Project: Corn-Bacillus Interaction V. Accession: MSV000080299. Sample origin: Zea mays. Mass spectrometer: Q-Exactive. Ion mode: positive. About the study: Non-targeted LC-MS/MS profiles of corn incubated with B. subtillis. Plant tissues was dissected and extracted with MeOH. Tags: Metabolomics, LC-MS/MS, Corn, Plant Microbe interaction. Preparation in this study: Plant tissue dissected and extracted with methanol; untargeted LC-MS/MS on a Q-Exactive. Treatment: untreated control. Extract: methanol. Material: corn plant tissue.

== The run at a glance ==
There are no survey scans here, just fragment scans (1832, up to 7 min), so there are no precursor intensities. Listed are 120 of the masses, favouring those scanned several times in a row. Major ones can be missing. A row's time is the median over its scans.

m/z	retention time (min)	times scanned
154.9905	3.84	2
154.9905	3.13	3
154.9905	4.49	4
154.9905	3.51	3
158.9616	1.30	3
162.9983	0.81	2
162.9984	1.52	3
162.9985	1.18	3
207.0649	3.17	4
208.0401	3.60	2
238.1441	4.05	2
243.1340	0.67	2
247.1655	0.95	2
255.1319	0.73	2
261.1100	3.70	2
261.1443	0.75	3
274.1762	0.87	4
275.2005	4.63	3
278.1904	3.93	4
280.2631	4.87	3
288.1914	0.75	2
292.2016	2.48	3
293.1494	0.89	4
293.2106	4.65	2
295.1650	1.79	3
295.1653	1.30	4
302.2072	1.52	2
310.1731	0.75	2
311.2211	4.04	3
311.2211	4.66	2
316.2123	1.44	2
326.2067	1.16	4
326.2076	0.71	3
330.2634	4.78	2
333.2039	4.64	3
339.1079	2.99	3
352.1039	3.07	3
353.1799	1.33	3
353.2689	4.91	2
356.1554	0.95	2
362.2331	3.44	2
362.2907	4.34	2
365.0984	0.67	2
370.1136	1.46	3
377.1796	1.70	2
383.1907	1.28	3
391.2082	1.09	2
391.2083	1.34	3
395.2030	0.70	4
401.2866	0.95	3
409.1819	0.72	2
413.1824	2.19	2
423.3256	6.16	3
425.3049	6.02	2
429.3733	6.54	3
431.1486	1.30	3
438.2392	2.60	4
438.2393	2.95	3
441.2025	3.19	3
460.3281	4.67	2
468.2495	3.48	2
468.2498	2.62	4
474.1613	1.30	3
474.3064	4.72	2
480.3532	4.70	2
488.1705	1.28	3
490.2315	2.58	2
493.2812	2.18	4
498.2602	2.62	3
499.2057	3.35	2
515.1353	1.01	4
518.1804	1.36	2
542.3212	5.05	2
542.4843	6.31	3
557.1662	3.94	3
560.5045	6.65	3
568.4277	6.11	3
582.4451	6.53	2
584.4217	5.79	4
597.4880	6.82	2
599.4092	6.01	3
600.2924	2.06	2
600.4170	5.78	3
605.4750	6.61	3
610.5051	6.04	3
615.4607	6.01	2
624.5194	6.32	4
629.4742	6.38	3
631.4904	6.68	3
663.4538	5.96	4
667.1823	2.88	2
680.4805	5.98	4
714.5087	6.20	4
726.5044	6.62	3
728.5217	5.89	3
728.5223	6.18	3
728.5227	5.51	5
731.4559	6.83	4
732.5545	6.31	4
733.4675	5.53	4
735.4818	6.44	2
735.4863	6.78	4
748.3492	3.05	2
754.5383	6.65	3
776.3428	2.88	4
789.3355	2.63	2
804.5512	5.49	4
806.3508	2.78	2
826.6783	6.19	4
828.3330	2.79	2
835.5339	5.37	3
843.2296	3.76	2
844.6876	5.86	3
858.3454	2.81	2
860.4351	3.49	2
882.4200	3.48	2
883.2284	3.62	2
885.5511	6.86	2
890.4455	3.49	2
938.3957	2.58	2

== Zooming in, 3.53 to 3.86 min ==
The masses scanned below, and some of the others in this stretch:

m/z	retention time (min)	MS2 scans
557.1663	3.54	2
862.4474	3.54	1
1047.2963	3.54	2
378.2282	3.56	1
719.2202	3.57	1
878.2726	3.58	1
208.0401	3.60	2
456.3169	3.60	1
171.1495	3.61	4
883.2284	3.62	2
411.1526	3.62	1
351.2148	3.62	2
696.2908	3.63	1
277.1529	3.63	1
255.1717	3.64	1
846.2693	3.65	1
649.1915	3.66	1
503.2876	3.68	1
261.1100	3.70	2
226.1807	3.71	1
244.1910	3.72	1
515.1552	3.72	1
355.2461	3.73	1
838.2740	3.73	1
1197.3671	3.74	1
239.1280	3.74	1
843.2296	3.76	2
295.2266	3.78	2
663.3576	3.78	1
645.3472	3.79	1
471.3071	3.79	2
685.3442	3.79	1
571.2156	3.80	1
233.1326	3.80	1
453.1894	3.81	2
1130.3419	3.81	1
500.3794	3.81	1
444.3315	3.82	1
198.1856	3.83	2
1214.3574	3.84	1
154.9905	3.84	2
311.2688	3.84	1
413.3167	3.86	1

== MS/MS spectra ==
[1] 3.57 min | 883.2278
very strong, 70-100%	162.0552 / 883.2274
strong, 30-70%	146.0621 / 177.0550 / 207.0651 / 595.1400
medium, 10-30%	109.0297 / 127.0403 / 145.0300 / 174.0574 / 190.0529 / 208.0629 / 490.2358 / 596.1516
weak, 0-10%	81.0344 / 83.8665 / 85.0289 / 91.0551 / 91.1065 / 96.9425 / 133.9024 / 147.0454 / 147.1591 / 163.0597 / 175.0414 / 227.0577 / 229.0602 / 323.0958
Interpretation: Small ions: 91.0551 C7H7+, 85.0289 C4H5O2+, 81.0344 C5H5O+.

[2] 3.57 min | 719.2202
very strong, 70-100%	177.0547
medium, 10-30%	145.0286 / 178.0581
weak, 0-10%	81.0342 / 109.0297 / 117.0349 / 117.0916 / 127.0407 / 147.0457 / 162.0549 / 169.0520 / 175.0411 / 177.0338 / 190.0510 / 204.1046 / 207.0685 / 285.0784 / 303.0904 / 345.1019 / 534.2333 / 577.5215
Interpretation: Tentative composition C34H39O17+.
Peak formulas, by exact mass:
145.0286: C9H5O2+
177.0547: C10H9O3+

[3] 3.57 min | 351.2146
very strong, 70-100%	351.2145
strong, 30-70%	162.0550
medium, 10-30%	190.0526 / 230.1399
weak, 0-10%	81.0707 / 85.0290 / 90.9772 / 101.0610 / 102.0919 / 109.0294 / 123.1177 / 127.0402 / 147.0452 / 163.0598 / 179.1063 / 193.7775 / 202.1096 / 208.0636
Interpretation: Tentative composition C20H31O5+. A better scan would help confirm this.

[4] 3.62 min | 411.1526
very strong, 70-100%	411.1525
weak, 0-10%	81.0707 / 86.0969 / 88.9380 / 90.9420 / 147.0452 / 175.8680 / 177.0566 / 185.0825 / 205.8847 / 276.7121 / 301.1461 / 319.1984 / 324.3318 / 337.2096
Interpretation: Small ions: 86.0969 C5H12N+, 81.0707 C6H9+. Commonly read as 86.0969 (leucine or isoleucine immonium), though other structures fit.

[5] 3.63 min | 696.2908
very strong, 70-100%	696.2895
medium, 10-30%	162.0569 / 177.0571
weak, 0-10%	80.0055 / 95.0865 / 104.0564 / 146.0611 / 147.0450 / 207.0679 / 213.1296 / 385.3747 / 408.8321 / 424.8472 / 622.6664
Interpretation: Tentatively N(1),N(5),N(10)-triferuloyl spermidine, COc1cc(C=CC(=O)NCCCCN(CCCNC(=O)C=Cc2ccc(O)c(OC)c2)C(=O)C=Cc2ccc(O)c(OC)c2)ccc1O (C37H43N3O9, [M+Na]+). A better scan would help confirm this.
Peak formulas, by exact mass:
95.0865: C7H11+
146.0611: C9H8NO+
147.0450: C9H7O2+
177.0571: C13H7N+•
207.0679: C14H9NO+•
696.2895: C37H43N3NaO9+ (precursor)
Structure candidates for C37H43N3O9 [M+Na]+, most likely first:
50% N(1),N(5),N(10)-triferuloyl spermidine, COc1cc(C=CC(=O)NCCCCN(CCCNC(=O)C=Cc2ccc(O)c(OC)c2)C(=O)C=Cc2ccc(O)c(OC)c2)ccc1O
50% other

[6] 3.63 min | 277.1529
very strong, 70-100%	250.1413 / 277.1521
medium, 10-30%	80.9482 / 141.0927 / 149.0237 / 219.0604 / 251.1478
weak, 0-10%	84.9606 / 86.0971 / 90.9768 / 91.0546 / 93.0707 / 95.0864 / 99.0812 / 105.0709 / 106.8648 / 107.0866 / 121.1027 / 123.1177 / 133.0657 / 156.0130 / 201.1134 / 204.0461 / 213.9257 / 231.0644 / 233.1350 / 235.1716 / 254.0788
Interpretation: Precursor loses HCN to 250.1413. Small ions: 107.0866 C8H11+, 105.0709 C8H9+, 99.0812 C6H11O+, 95.0864 C7H11+, 93.0707 C7H9+, 91.0546 C7H7+, 86.0971 C5H12N+.

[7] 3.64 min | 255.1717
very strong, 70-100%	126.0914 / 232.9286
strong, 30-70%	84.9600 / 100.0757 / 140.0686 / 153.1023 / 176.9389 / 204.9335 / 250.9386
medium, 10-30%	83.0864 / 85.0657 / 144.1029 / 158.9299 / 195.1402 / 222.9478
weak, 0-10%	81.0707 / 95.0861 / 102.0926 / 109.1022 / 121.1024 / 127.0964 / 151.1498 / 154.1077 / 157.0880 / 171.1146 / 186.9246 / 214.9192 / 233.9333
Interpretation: Tentative composition C16H24NaO+. Another ion of the same compound would help confirm this. Some main peaks are unassigned, so the spectrum may be mixed.

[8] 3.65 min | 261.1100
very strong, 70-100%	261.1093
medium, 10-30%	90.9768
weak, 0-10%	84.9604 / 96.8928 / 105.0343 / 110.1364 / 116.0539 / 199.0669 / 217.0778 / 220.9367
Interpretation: Reads as inorganic or metal-containing ion.

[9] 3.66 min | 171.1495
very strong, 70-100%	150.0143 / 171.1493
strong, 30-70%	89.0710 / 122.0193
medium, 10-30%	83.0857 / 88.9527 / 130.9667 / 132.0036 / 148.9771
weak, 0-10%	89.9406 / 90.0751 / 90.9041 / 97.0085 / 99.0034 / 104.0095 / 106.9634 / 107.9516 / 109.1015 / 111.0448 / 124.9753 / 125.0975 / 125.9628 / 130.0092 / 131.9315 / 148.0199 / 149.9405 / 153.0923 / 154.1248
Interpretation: Tentative composition C9H19N2O+. The call may need more than this one scan. Some main peaks are unassigned, so the spectrum may be mixed.

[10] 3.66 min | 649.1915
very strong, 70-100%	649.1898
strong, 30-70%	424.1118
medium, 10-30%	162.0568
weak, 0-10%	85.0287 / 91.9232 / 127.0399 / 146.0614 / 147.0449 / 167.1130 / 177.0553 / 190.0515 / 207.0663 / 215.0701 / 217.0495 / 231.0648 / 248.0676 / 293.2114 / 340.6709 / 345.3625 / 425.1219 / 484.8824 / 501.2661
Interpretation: Ion C32H34NaO13+, likely [M+Na]+ of C32H34O13; structure open. A better scan would help confirm this.
Peak formulas, by exact mass:
85.0287: C4H5O2+
127.0399: C6H7O3+
147.0449: C9H7O2+
177.0553: C10H9O3+
207.0663: C11H11O4+
215.0701: C13H11O3+
217.0495: C12H9O4+
231.0648: C13H11O4+
248.0676: C13H12O5+•
424.1118: C21H21NaO8+•
649.1898: C32H34NaO13+ (precursor)
Structure candidates for C32H34O13 [M+Na]+, most likely first:
11% COc1cc(C(=O)C(CO)Oc2c(OC)cc(C3Oc4c(OC)cc(C=CC(=O)O)cc4C3CO)cc2OC)cc(OC)c1O (in silico)
89% other

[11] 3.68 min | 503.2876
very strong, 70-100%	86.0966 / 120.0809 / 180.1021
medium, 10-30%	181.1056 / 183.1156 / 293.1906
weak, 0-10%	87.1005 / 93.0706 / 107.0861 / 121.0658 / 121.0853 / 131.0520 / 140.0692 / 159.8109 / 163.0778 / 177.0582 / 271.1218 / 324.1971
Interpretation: Small ions: 120.0809 C8H10N+, 86.0966 C5H12N+. Commonly read as 120.0809 (phenylalanine immonium), 86.0966 (leucine or isoleucine immonium), though other structures fit.

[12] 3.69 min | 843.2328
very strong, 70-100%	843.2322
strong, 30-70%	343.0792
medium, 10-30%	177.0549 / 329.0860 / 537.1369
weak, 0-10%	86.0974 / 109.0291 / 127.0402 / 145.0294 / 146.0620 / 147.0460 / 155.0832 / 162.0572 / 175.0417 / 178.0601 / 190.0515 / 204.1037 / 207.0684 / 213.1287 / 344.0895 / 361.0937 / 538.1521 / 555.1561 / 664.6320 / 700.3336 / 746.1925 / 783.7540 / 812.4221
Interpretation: Likely Smiglaside C (Not validated), COc1cc(C=CC(=O)OCC2OC(CO)(OC3OC(COC(C)=O)C(OC(C)=O)C(O)C3OC(C)=O)C(OC(=O)C=Cc3ccc(O)c(OC)c3)C2O)ccc1O or a close isomer (C38H44O20, [M+Na]+). A better scan would help confirm this.
Peak formulas, by exact mass:
109.0291: C6H5O2+
145.0294: C9H5O2+
177.0549: C10H9O3+
213.1287: C15H17O+
344.0895: C18H16O7+•
361.0937: C18H17O8+
843.2322: C38H44NaO20+ (precursor)
Structure candidates for C38H44O20 [M+Na]+, most likely first:
34% Smiglaside C (Not validated), COc1cc(C=CC(=O)OCC2OC(CO)(OC3OC(COC(C)=O)C(OC(C)=O)C(O)C3OC(C)=O)C(OC(=O)C=Cc3ccc(O)c(OC)c3)C2O)ccc1O
3% COc1cc(C=CC(=O)OCC2OC(COC(C)=O)(OC3OC(COC(C)=O)C(O)C(O)C3OC(C)=O)C(OC(=O)C=Cc3ccc(O)c(OC)c3)C2O)ccc1O
63% other

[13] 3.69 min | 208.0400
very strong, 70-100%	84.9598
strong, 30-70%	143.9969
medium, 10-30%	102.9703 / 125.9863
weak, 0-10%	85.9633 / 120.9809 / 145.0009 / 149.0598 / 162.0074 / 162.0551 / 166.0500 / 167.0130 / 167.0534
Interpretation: Likely calcium adduct ion: CaC7H10N3O2+.

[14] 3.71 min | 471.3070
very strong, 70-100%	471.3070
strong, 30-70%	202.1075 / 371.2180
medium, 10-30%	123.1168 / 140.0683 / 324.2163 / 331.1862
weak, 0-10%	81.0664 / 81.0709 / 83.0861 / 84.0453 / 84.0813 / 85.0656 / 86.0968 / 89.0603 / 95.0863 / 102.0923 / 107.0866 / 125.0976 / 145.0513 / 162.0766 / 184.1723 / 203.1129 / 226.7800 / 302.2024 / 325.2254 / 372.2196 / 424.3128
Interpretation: Tentative composition C24H43N2O7+.
Peak formulas, by exact mass:
81.0709: C6H9+
84.0453: C4H6NO+
84.0813: C5H10N+
85.0656: C5H9O+
86.0968: C5H12N+
102.0923: C5H12NO+
123.1168: C9H15+
145.0513: C9H7NO+•
162.0766: C6H12NO4+
202.1075: C9H16NO4+
324.2163: C18H30NO4+ (C6H13NO3 lost)
331.1862: C15H27N2O6+ (C9H16O lost)
371.2180: C18H31N2O6+ (C6H12O lost)
471.3070: C24H43N2O7+ (precursor)

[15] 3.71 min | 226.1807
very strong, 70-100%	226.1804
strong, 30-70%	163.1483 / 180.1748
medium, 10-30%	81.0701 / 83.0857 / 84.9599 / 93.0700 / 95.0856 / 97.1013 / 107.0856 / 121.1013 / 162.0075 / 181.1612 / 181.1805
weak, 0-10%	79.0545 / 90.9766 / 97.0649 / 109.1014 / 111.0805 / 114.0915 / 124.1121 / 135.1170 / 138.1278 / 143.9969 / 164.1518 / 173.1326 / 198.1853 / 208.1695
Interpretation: Ion formula C13H24NO2+; adduct and structure open.
Peak formulas, by exact mass:
79.0545: C6H7+ (C7H17NO2 lost)
81.0701: C6H9+ (C7H15NO2 lost)
83.0857: C6H11+ (C7H13NO2 lost)
93.0700: C7H9+ (C6H15NO2 lost)
95.0856: C7H11+ (C6H13NO2 lost)
97.0649: C6H9O+ (C7H15NO lost)
97.1013: C7H13+ (C6H11NO2 lost)
107.0856: C8H11+ (C5H13NO2 lost)
109.1014: C8H13+ (C5H11NO2 lost)
111.0805: C7H11O+ (C6H13NO lost)
114.0915: C6H12NO+ (C7H12O lost)
121.1013: C9H13+ (C4H11NO2 lost)
124.1121: C8H14N+ (C5H10O2 lost)
135.1170: C10H15+ (C3H9NO2 lost)
138.1278: C9H16N+ (C4H8O2 lost)
163.1483: C12H19+ (CH5NO2 lost)
173.1326: C13H17+ (2 H2O + NH3 lost)
180.1748: C12H22N+ (CH2O2 lost)
198.1853: C12H24NO+ (CO lost)
208.1695: C13H22NO+ (H2O lost)
226.1804: C13H24NO2+ (precursor)

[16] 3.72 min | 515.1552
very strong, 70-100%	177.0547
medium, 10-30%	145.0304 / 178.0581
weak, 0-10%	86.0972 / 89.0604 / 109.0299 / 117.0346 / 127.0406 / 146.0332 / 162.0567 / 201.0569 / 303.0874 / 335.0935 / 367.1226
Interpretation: Ion C26H27O11+, likely [M+H]+ of C26H26O11; structure open. A better scan would help confirm this.
Peak formulas, by exact mass:
177.0547: C10H9O3+
303.0874: C16H15O6+

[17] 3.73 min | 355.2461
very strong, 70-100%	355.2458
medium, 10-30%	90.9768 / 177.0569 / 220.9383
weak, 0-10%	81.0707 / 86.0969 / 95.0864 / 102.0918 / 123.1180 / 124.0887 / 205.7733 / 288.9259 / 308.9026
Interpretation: Small ions: 102.0918 C5H12NO+, 95.0864 C7H11+, 86.0969 C5H12N+, 81.0707 C6H9+.

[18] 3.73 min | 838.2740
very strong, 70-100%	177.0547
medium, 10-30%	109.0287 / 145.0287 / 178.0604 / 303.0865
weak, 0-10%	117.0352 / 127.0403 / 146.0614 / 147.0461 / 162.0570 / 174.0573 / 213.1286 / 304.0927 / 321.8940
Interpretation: Comes out with scan 12, and the two masses fit one molecule, C38H44O20, as [M+Na]+ there and [M+NH4]+ here. Smiglaside C (Not validated), COc1cc(C=CC(=O)OCC2OC(CO)(OC3OC(COC(C)=O)C(OC(C)=O)C(O)C3OC(C)=O)C(OC(=O)C=Cc3ccc(O)c(OC)c3)C2O)ccc1O or a close isomer (C38H44O20, [M+NH4]+).
Peak formulas, by exact mass:
109.0287: C6H5O2+
145.0287: C9H5O2+
177.0547: C10H9O3+
303.0865: C16H15O6+
Structure candidates for C38H44O20 [M+NH4]+, most likely first:
35% Smiglaside C (Not validated), COc1cc(C=CC(=O)OCC2OC(CO)(OC3OC(COC(C)=O)C(OC(C)=O)C(O)C3OC(C)=O)C(OC(=O)C=Cc3ccc(O)c(OC)c3)C2O)ccc1O
3% COc1cc(C=CC(=O)OCC2OC(COC(C)=O)(OC3OC(COC(C)=O)C(O)C(O)C3O)C(OC(=O)C=Cc3ccc(O)c(OC)c3)C2OC(C)=O)ccc1O
62% other

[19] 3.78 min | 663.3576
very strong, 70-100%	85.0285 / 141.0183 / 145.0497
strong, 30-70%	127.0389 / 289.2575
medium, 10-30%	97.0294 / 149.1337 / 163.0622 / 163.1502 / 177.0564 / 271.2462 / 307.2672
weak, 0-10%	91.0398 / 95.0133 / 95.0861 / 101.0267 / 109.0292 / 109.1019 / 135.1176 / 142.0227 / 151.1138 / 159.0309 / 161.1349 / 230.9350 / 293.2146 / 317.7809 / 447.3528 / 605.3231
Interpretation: Ion C32H55O14+, likely [M+H]+ of C32H54O14; structure open.
Peak formulas, by exact mass:
85.0285: C4H5O2+
91.0398: C3H7O3+
95.0133: C5H3O2+
95.0861: C7H11+
97.0294: C5H5O2+
109.0292: C6H5O2+
109.1019: C8H13+
127.0389: C6H7O3+
135.1176: C10H15+
141.0183: C6H5O4+
145.0497: C6H9O4+

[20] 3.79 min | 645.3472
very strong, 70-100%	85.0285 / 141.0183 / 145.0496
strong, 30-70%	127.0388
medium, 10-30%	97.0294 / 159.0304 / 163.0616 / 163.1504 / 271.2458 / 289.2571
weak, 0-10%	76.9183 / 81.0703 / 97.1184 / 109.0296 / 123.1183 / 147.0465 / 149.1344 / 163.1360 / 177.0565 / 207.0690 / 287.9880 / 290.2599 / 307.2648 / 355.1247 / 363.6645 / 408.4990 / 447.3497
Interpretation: Appears at about the same time as scan 19, and the two masses fit one molecule, C32H54O14, as [M+H]+ there and [M+H-H2O]+ here. So this ion is probably C32H53O13+.
Peak formulas, by exact mass:
81.0703: C6H9+
85.0285: C4H5O2+
97.0294: C5H5O2+
127.0388: C6H7O3+
141.0183: C6H5O4+
145.0496: C6H9O4+
307.2648: C20H35O2+
355.1247: C13H23O11+
447.3497: C28H47O4+ (C4H6O9 lost)

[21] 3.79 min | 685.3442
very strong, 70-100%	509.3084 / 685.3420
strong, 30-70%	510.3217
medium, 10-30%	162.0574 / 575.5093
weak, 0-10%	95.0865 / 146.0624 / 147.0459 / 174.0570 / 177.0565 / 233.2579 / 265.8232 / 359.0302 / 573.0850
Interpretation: Appears at about the same time as scan 19, and together they fit one molecule, C32H54O14, as [M+H]+ there and [M+Na]+ here. That would make the ion C32H54NaO14+.
Peak formulas, by exact mass:
95.0865: C7H11+
509.3084: C26H46NaO8+ (C6H8O6 lost)
510.3217: C28H46O8+•
685.3420: C32H54NaO14+ (precursor)

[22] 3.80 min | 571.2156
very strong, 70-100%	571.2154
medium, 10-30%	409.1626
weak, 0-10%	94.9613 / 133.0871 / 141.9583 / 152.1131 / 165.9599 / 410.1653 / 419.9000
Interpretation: Tentative composition C28H36NaO11+.
Peak formulas, by exact mass:
409.1626: C22H26NaO6+ (C6H10O5 lost)
571.2154: C28H36NaO11+ (precursor)

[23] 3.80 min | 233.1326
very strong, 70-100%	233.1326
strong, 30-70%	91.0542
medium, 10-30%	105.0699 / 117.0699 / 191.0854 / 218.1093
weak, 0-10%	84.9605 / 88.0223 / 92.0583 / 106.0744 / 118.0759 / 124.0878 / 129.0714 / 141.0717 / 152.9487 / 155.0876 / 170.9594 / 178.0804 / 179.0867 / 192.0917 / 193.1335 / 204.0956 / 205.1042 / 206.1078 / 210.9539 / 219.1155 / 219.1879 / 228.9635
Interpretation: Ion formula C18H17+; adduct and structure open. A better scan would help confirm this.
Peak formulas, by exact mass:
91.0542: C7H7+ (C11H10 lost)
105.0699: C8H9+ (C10H8 lost)
117.0699: C9H9+ (C9H8 lost)
191.0854: C15H11+ (C3H6 lost)
218.1093: C17H14+•
233.1326: C18H17+ (precursor)

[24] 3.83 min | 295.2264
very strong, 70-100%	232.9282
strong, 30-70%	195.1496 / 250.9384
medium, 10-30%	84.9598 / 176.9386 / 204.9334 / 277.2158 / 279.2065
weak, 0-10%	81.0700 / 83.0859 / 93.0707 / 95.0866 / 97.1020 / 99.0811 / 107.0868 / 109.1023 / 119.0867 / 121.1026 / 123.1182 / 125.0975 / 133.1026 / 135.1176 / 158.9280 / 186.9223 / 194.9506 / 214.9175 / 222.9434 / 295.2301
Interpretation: Ion formula C18H31O3+; adduct and structure open. A better scan would help confirm this. Some main peaks are unassigned, so the spectrum may be mixed.

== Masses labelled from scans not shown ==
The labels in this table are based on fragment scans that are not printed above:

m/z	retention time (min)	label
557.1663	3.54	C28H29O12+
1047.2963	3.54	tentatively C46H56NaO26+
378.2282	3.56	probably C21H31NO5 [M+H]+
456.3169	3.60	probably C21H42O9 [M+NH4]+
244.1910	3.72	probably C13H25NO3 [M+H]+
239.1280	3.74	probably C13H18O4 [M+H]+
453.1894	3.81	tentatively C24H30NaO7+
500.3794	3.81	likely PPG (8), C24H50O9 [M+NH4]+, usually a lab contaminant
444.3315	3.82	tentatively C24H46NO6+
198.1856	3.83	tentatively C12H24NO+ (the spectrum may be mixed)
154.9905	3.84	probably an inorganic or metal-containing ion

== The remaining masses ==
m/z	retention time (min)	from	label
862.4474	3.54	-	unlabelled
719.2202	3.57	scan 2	tentatively C34H39O17+
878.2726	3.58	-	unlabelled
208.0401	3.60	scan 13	probably a calcium adduct ion
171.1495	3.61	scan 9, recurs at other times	tentatively C9H19N2O+ (the spectrum may be mixed) (perhaps background, or a peak's tail)
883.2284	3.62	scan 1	unlabelled
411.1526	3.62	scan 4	unlabelled
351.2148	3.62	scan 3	tentatively C20H31O5+
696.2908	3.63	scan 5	tentatively N(1),N(5),N(10)-triferuloyl spermidine, C37H43N3O9 [M+Na]+
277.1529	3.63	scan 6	unlabelled
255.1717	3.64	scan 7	tentatively C16H24NaO+ (the spectrum may be mixed)
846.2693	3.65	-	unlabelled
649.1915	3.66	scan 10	probably C32H34O13 [M+Na]+
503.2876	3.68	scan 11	unlabelled
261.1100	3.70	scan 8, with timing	probably [M+Na]+ of the molecule that gives 239.1280 (C13H18O4)
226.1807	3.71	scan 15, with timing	probably [M+H-H2O]+ of the molecule that gives 244.1910 (C13H25NO3)
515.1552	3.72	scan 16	probably C26H26O11 [M+H]+
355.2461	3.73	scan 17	unlabelled
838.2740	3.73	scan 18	Smiglaside C (Not validated) or an isomer, C38H44O20 [M+NH4]+
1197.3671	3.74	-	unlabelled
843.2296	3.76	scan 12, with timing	probably [M+Na]+ of the molecule that gives 838.2740 (Smiglaside C (Not validated) or an isomer)
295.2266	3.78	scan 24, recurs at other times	probably C18H31O3+ (the spectrum may be mixed) (perhaps background, or a peak's tail)
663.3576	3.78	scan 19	probably C32H54O14 [M+H]+
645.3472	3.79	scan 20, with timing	probably [M+H-H2O]+ of the molecule that gives 663.3576 (C32H54O14)
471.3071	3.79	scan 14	tentatively C24H43N2O7+
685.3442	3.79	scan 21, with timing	probably [M+Na]+ of the molecule that gives 663.3576 (C32H54O14)
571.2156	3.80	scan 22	tentatively C28H36NaO11+
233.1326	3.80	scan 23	probably C18H17+
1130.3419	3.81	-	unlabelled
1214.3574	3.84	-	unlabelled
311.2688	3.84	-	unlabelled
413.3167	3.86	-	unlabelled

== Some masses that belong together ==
- At 3.72 min, 2 masses probably come from one molecule, C13H25NO3: 244.1910 [M+H]+ and 226.1807 [M+H-H2O]+.
- At 3.73 min, 2 masses probably come from one molecule, Smiglaside C (Not validated) or an isomer (C38H44O20): 838.2740 [M+NH4]+ and 843.2296 [M+Na]+.
- At 3.74 min, 2 masses probably come from one molecule, C13H18O4: 239.1280 [M+H]+ and 261.1100 [M+Na]+.
- At 3.78 min, 3 masses probably come from one molecule, C32H54O14: 663.3576 [M+H]+, 685.3442 [M+Na]+ and 645.3472 [M+H-H2O]+.